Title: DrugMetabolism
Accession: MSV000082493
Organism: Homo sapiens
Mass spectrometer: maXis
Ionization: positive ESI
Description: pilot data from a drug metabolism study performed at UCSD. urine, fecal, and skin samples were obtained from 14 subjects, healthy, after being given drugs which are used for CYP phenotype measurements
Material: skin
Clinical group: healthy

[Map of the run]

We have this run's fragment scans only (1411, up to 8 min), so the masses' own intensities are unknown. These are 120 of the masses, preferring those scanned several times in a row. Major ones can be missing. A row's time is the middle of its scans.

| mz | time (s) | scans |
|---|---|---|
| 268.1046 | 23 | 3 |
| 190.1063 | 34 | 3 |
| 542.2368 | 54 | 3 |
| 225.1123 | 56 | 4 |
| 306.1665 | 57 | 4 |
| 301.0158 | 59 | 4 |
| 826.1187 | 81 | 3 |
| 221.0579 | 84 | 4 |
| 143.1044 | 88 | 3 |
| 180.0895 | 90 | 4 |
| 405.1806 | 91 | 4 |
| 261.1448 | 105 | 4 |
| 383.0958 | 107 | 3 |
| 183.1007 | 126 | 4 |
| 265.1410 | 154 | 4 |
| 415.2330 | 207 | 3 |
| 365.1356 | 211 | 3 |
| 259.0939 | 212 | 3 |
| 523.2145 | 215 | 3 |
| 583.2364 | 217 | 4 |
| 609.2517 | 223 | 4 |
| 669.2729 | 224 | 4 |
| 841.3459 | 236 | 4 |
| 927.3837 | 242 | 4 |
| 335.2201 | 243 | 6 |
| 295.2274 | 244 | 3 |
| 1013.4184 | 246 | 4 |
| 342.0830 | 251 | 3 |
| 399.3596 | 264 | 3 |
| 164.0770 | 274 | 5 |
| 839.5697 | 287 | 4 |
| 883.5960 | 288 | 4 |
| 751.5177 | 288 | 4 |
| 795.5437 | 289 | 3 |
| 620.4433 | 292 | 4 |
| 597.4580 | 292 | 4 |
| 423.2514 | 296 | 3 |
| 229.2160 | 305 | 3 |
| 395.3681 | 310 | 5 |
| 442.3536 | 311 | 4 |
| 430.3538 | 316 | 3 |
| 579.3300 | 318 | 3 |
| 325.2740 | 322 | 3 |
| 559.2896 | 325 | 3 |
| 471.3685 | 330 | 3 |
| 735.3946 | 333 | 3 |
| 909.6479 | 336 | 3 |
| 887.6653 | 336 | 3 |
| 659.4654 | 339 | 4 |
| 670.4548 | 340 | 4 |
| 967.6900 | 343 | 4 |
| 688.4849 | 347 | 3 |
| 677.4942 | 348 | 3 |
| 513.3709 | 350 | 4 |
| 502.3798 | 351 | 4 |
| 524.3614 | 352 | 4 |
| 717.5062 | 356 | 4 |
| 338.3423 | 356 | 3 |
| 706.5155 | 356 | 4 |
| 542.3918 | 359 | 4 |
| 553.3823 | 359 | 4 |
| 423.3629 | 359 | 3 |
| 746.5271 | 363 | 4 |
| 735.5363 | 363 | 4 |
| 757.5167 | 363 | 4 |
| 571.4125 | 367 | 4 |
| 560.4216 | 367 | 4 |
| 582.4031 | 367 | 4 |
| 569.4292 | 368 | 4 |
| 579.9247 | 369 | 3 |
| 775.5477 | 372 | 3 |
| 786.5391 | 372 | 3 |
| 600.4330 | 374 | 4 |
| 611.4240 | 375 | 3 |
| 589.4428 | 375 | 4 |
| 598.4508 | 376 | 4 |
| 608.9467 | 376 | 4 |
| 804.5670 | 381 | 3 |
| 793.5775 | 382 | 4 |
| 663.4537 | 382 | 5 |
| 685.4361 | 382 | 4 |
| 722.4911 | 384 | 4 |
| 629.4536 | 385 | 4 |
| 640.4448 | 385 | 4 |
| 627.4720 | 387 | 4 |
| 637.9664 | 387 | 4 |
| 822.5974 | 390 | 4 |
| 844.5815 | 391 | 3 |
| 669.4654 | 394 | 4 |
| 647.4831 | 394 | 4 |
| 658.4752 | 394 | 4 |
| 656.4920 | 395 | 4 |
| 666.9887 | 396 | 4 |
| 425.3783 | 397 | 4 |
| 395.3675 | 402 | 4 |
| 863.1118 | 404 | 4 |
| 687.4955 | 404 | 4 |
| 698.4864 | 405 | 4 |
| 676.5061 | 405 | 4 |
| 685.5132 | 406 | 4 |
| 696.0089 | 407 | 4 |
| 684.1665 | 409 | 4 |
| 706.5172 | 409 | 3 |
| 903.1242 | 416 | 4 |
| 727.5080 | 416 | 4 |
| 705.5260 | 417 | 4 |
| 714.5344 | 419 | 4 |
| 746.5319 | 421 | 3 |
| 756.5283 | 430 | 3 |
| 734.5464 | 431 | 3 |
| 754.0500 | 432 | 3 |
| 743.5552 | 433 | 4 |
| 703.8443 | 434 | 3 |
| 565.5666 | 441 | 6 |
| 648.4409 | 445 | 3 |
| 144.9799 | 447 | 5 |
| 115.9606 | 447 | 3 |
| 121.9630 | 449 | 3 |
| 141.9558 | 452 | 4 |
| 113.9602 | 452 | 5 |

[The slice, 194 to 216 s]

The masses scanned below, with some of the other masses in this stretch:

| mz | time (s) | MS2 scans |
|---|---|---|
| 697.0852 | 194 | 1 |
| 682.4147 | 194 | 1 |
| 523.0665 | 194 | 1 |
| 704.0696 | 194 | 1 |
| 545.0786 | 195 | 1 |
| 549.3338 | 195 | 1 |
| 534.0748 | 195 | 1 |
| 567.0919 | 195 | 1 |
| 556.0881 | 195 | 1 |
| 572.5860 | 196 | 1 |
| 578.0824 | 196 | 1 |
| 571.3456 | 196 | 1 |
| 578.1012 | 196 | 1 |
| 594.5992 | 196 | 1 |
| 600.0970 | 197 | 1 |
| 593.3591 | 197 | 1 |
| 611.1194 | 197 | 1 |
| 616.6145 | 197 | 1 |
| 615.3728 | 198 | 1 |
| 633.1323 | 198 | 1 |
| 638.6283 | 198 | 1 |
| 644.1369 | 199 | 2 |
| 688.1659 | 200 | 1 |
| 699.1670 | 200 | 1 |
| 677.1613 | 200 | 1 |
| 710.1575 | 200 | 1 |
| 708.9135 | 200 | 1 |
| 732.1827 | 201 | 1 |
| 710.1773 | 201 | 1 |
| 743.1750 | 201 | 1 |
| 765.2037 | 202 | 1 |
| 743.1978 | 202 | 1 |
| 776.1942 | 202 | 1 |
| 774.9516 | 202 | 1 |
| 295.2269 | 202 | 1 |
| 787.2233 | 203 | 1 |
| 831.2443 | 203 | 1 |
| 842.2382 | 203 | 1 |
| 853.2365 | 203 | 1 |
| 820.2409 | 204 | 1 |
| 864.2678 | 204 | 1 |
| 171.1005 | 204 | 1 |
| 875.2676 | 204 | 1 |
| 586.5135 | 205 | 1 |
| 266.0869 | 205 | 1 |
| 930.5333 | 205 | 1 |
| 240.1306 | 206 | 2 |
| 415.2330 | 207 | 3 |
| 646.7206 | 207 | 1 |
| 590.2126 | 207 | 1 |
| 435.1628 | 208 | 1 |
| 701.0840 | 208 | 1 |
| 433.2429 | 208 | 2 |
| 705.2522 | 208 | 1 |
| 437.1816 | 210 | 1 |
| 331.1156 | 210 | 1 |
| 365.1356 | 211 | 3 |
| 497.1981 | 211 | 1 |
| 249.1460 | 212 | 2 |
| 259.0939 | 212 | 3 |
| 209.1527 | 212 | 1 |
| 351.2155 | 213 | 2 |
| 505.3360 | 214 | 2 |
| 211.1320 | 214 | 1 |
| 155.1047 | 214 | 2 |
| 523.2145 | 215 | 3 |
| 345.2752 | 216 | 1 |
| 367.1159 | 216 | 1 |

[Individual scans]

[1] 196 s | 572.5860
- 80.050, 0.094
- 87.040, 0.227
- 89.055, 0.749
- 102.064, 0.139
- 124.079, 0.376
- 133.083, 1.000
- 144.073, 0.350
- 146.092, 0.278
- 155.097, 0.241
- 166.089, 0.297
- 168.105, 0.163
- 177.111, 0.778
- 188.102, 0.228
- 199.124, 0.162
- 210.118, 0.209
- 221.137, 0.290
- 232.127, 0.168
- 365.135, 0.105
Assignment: Small ions: 102.064 C3H8N3O+, 80.050 C5H6N+. No formula scored well. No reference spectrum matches.

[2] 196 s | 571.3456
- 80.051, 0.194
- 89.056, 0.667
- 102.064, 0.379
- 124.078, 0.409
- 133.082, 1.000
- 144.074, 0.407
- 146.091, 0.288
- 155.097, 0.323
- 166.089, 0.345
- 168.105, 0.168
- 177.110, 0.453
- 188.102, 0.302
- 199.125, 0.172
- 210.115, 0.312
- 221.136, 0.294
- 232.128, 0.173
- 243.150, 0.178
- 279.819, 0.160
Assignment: Tentative composition C30H51O10+. A better scan would help confirm this. Some main peaks are unassigned, so the spectrum may be mixed.

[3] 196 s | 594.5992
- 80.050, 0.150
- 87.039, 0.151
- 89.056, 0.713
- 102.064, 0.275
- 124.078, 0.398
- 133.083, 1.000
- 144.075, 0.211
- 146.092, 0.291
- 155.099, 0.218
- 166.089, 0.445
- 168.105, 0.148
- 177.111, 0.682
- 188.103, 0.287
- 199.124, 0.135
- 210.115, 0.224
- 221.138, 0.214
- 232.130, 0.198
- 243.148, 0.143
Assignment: Small ions: 102.064 C3H8N3O+, 80.050 C5H6N+. No formula scored well. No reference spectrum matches.

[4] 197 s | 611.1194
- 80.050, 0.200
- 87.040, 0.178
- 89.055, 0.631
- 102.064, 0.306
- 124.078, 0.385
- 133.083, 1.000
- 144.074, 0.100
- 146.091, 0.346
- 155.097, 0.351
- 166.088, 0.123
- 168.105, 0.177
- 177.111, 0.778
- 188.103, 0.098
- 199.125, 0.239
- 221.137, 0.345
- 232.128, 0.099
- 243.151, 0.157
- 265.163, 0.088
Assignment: Small ions: 102.064 C3H8N3O+, 80.050 C5H6N+. No formula scored well. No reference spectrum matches.

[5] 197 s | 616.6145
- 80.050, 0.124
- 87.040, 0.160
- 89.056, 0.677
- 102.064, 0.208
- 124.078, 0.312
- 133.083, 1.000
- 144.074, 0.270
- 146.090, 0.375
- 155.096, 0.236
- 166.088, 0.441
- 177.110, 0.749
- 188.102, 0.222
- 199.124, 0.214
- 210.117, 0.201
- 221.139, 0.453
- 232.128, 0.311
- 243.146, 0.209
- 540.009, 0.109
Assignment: Small ions: 146.090 C5H12N3O2+, 144.074 C5H10N3O2+, 102.064 C3H8N3O+, 80.050 C5H6N+. No formula scored well. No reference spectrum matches.

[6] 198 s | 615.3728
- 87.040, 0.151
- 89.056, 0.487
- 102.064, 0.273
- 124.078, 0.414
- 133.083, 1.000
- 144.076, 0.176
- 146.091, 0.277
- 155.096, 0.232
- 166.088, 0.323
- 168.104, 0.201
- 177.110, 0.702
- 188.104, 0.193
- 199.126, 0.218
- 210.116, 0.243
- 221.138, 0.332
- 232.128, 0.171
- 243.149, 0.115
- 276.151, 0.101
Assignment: The ion is C32H55O11+. A better scan would help confirm this. Some main peaks are unassigned, so the spectrum may be mixed.

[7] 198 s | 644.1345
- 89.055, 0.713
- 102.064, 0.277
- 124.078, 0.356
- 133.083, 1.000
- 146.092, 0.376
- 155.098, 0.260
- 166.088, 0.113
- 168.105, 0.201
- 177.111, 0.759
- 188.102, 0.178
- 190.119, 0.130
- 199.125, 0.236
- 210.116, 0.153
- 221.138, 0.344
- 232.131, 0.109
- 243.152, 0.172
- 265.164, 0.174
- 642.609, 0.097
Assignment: Small ions: 102.064 C3H8N3O+. No formula scored well. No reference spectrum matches.

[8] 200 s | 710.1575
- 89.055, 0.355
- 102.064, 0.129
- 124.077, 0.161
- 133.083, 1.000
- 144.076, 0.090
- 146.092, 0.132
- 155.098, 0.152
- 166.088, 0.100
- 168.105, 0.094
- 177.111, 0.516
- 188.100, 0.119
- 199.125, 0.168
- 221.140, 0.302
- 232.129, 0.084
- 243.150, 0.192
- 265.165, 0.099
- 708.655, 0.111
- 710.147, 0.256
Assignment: Small ions: 102.064 C3H8N3O+. No formula scored well. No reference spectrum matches.

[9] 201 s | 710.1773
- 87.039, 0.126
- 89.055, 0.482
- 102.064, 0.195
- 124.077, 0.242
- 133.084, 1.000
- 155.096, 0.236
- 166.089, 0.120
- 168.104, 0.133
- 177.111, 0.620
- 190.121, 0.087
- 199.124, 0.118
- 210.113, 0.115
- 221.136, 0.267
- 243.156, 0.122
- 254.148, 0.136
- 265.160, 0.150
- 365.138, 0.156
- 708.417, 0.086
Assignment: No formula scored well. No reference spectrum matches.

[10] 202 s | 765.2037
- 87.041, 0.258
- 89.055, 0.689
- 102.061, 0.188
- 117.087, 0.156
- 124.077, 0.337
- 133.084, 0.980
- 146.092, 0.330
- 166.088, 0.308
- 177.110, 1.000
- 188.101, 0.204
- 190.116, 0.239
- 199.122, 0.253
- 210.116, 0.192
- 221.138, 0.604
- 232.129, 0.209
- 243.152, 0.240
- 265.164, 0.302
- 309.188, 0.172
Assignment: No formula scored well. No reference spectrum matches.

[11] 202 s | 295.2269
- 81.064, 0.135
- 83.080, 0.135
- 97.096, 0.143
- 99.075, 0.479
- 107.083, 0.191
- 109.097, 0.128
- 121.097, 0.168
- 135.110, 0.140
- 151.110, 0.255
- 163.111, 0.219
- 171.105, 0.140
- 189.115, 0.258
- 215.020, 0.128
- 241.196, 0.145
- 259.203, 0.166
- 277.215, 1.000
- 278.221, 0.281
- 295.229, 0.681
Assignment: Neutral losses: H2O to 277.215, 2 H2O to 259.203, 3 H2O to 241.196. No formula scored well. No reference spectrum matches.

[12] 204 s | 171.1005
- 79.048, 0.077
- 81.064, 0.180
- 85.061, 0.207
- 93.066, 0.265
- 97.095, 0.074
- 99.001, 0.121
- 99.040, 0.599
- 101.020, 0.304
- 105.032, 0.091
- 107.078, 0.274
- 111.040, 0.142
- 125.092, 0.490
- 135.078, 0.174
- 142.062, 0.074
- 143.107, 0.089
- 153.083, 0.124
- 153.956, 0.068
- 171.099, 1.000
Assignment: The ion is C9H15O3+. A better scan would help confirm this. Some main peaks are unassigned, so the spectrum may be mixed.

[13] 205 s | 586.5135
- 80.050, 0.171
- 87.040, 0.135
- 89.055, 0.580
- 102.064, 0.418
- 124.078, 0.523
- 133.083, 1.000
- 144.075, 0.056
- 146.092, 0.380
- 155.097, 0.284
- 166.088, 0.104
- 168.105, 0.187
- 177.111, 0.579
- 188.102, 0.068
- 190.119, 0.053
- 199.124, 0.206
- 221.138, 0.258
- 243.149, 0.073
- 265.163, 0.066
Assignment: Small ions: 144.075 C5H10N3O2+, 80.050 C5H6N+. No formula scored well. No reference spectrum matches.

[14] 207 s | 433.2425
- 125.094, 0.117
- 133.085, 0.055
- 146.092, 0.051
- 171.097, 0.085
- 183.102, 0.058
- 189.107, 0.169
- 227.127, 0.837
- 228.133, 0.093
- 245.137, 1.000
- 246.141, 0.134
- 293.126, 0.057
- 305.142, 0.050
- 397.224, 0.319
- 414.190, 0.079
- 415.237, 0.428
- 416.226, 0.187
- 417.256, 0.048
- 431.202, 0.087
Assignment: Tentative composition C21H37O9+.
Assigned peaks:
- 245.137: C12H21O5+ (C9H16O4 lost)
- 227.127: C12H19O4+
- 133.085: C6H13O3+
- 125.094: C8H13O+

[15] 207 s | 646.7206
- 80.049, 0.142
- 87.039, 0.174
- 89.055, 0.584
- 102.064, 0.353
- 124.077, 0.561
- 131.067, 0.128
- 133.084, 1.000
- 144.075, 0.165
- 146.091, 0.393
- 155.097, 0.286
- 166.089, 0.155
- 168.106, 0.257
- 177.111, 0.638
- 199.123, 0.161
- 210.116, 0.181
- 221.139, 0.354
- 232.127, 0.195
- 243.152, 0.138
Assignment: Small ions: 144.075 C5H10N3O2+, 102.064 C3H8N3O+, 80.049 C5H6N+. No formula scored well. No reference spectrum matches.

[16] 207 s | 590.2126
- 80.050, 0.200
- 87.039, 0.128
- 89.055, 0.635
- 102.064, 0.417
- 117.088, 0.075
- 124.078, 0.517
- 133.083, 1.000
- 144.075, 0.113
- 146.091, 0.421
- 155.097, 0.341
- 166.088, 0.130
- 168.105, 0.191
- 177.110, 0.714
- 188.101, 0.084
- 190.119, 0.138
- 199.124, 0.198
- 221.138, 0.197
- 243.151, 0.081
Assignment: Small ions: 102.064 C3H8N3O+, 80.050 C5H6N+. No formula scored well. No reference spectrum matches.

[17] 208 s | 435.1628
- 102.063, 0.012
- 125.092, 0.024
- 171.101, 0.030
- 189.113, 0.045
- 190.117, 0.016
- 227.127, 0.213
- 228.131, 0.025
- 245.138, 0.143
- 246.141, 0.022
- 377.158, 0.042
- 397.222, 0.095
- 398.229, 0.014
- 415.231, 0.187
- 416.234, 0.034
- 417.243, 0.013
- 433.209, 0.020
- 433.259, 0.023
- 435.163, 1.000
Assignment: Tentative composition C20H28NaO9+. A better scan would help confirm this.
Assigned peaks:
- 435.163: C20H28NaO9+ precursor
- 245.138: C12H21O5+ (C8H7NaO4 lost)
- 227.127: C12H19O4+
- 171.101: C9H15O3+
- 125.092: C6H14NaO+

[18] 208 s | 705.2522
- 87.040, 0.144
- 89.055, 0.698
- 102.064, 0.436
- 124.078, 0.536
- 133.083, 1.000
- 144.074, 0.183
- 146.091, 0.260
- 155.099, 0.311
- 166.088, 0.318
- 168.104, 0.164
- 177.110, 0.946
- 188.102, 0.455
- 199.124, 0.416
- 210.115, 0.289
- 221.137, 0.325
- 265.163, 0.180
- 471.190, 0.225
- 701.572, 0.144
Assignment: Small ions: 144.074 C5H10N3O2+, 102.064 C3H8N3O+. No formula scored well. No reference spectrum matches.

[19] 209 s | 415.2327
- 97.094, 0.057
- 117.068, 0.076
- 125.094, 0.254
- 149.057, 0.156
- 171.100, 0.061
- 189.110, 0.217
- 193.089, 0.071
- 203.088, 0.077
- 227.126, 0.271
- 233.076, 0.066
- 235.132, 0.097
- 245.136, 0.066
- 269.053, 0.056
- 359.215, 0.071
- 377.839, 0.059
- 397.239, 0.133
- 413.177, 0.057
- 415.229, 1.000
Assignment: The ion is C21H35O8+. This ion alone may not settle the call.

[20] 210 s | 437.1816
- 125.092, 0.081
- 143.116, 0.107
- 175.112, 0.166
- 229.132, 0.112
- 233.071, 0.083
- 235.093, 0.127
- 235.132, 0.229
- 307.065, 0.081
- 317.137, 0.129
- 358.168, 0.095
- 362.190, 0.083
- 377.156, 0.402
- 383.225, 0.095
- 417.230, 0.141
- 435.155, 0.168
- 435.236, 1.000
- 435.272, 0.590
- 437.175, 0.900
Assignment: Tentative composition C20H30NaO9+. A better scan would help confirm this.

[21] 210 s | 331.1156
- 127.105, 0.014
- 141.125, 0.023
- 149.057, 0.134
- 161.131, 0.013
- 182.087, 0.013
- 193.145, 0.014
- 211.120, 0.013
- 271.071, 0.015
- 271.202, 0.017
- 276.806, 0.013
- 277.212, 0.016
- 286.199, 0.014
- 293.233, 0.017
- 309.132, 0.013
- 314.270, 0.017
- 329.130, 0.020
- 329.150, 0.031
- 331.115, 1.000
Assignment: The ion is C18H19O6+. A better scan would help confirm this.

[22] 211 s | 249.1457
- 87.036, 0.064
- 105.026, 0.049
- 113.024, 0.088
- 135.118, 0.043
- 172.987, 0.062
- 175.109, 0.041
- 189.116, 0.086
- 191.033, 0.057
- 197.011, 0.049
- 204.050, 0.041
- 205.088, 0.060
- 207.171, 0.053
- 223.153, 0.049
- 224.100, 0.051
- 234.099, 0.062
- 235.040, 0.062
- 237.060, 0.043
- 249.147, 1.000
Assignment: The ion is C13H22NaO3+. This ion alone may not settle the call.

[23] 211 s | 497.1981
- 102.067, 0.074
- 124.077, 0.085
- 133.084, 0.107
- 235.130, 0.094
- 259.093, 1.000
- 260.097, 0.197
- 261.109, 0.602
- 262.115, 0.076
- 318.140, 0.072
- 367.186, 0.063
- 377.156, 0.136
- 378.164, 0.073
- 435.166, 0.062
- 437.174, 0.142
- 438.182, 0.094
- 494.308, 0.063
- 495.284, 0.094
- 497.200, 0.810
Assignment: Tentative composition C22H34NaO11+. A better scan would help confirm this.
Assigned peaks:
- 497.200: C22H34NaO11+ precursor
- 437.174: C20H30NaO9+ (C2H4O2 lost)
- 133.084: C6H13O3+

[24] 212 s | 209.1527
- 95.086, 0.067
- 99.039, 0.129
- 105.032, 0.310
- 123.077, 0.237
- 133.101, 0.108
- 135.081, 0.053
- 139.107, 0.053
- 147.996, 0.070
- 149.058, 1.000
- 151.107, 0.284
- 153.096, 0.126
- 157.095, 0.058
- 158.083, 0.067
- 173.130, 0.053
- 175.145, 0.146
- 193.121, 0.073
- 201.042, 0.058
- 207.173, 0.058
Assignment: Tentative composition C13H21O2+. A better scan would help confirm this. Some main peaks are unassigned, so the spectrum may be mixed.

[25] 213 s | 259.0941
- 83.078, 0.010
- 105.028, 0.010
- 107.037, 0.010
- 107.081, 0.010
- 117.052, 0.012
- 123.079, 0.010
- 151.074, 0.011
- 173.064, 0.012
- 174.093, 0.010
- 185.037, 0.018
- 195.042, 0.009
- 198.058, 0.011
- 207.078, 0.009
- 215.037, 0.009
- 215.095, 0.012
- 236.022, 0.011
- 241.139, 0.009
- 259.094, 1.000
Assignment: Tentative composition C13H16NaO4+. A better scan would help confirm this.

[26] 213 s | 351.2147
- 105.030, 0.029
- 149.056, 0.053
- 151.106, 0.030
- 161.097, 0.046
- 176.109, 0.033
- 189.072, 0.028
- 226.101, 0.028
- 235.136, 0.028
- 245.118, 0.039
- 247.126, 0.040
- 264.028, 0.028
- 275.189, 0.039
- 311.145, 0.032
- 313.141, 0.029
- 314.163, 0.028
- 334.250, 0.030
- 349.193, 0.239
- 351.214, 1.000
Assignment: Tentative composition C20H31O5+. A better scan would help confirm this.

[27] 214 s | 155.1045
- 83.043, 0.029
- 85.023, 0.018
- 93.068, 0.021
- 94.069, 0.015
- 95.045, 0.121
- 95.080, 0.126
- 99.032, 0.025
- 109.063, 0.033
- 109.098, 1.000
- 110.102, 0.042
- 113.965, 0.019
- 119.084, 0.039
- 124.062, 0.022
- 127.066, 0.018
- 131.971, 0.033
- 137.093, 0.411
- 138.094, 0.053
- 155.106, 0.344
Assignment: Tentative composition C7H16NaO2+.
Assigned peaks:
- 137.093: C7H14NaO+ (H2O lost)
- 95.045: C4H8NaO+ (C3H8O lost)

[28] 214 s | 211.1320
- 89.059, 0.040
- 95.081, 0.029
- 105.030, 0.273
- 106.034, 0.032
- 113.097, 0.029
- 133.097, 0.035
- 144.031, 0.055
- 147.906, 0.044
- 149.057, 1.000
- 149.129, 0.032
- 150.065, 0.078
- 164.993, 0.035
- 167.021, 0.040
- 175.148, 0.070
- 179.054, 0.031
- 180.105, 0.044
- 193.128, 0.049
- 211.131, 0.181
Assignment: Likely formula C12H18O3 ([M+H]+, ion C12H19O3+). A better scan would help confirm this.
Assigned peaks:
- 211.131: C12H19O3+ precursor
- 149.057: C9H9O2+

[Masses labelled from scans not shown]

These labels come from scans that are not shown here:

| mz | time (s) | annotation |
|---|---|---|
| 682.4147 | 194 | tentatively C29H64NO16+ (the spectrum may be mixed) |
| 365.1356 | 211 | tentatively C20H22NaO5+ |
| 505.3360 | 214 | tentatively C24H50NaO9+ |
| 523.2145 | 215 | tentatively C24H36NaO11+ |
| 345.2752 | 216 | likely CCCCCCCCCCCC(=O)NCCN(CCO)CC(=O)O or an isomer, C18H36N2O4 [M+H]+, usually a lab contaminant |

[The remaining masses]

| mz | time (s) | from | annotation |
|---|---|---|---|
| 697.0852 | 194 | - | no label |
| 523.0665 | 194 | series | probably a PEG-type polymer or detergent, one of a series 44.026 Da apart in neutral mass |
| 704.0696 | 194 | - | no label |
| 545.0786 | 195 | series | probably a PEG-type polymer or detergent, one of a series 44.026 Da apart in neutral mass |
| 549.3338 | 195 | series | probably a PEG-type polymer or detergent, one of a series 44.026 Da apart in neutral mass |
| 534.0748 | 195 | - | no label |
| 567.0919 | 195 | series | probably a PEG-type polymer or detergent, one of a series 44.026 Da apart in neutral mass |
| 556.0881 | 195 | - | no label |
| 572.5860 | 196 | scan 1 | no label |
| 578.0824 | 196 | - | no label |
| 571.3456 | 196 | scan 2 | tentatively C30H51O10+ (the spectrum may be mixed), in a PEG-type series, so probably a contaminant |
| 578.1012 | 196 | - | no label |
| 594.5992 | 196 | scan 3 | no label |
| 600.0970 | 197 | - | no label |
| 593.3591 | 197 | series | probably a PEG-type polymer or detergent, one of a series 44.026 Da apart in neutral mass |
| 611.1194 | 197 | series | probably a PEG-type polymer or detergent, one of a series 44.026 Da apart in neutral mass |
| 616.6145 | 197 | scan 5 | no label |
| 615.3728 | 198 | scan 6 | probably C32H55O11+ (the spectrum may be mixed), in a PEG-type series, so probably a contaminant |
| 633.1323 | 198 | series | probably a PEG-type polymer or detergent, one of a series 44.026 Da apart in neutral mass |
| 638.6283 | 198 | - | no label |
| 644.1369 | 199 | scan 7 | no label |
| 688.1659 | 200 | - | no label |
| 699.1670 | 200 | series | probably a PEG-type polymer or detergent, one of a series 44.026 Da apart in neutral mass |
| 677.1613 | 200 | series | probably a PEG-type polymer or detergent, one of a series 44.026 Da apart in neutral mass |
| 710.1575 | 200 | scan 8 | no label |
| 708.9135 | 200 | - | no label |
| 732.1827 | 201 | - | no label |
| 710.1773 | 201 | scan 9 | no label |
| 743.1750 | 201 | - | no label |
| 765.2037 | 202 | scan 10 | no label |
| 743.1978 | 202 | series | probably a PEG-type polymer or detergent, one of a series 44.026 Da apart in neutral mass |
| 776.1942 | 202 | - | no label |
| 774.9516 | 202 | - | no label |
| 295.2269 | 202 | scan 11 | no label |
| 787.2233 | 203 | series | probably a PEG-type polymer or detergent, one of a series 44.026 Da apart in neutral mass |
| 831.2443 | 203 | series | probably a PEG-type polymer or detergent, one of a series 44.026 Da apart in neutral mass |
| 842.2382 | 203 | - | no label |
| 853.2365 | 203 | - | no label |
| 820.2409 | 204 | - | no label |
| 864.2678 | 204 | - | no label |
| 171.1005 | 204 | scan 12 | probably C9H15O3+ (the spectrum may be mixed) |
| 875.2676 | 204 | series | probably a PEG-type polymer or detergent, one of a series 44.026 Da apart in neutral mass |
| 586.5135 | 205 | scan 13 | no label |
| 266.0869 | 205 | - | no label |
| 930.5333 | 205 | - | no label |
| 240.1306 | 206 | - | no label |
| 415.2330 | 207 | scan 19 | probably C21H35O8+ |
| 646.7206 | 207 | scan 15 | no label |
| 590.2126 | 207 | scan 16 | no label |
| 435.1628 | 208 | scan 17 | tentatively C20H28NaO9+ |
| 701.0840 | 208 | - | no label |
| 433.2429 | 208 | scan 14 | tentatively C21H37O9+ |
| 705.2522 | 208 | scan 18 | no label |
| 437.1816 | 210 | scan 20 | tentatively C20H30NaO9+ |
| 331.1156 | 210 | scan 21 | probably C18H19O6+ |
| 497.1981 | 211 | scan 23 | tentatively C22H34NaO11+ |
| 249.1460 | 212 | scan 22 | probably C13H22NaO3+ |
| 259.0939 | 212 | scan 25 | tentatively C13H16NaO4+ |
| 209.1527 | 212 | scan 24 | tentatively C13H21O2+ (the spectrum may be mixed) |
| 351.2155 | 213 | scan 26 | tentatively C20H31O5+ |
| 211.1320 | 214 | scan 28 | probably C12H18O3 [M+H]+ |
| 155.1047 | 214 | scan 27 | tentatively C7H16NaO2+ |
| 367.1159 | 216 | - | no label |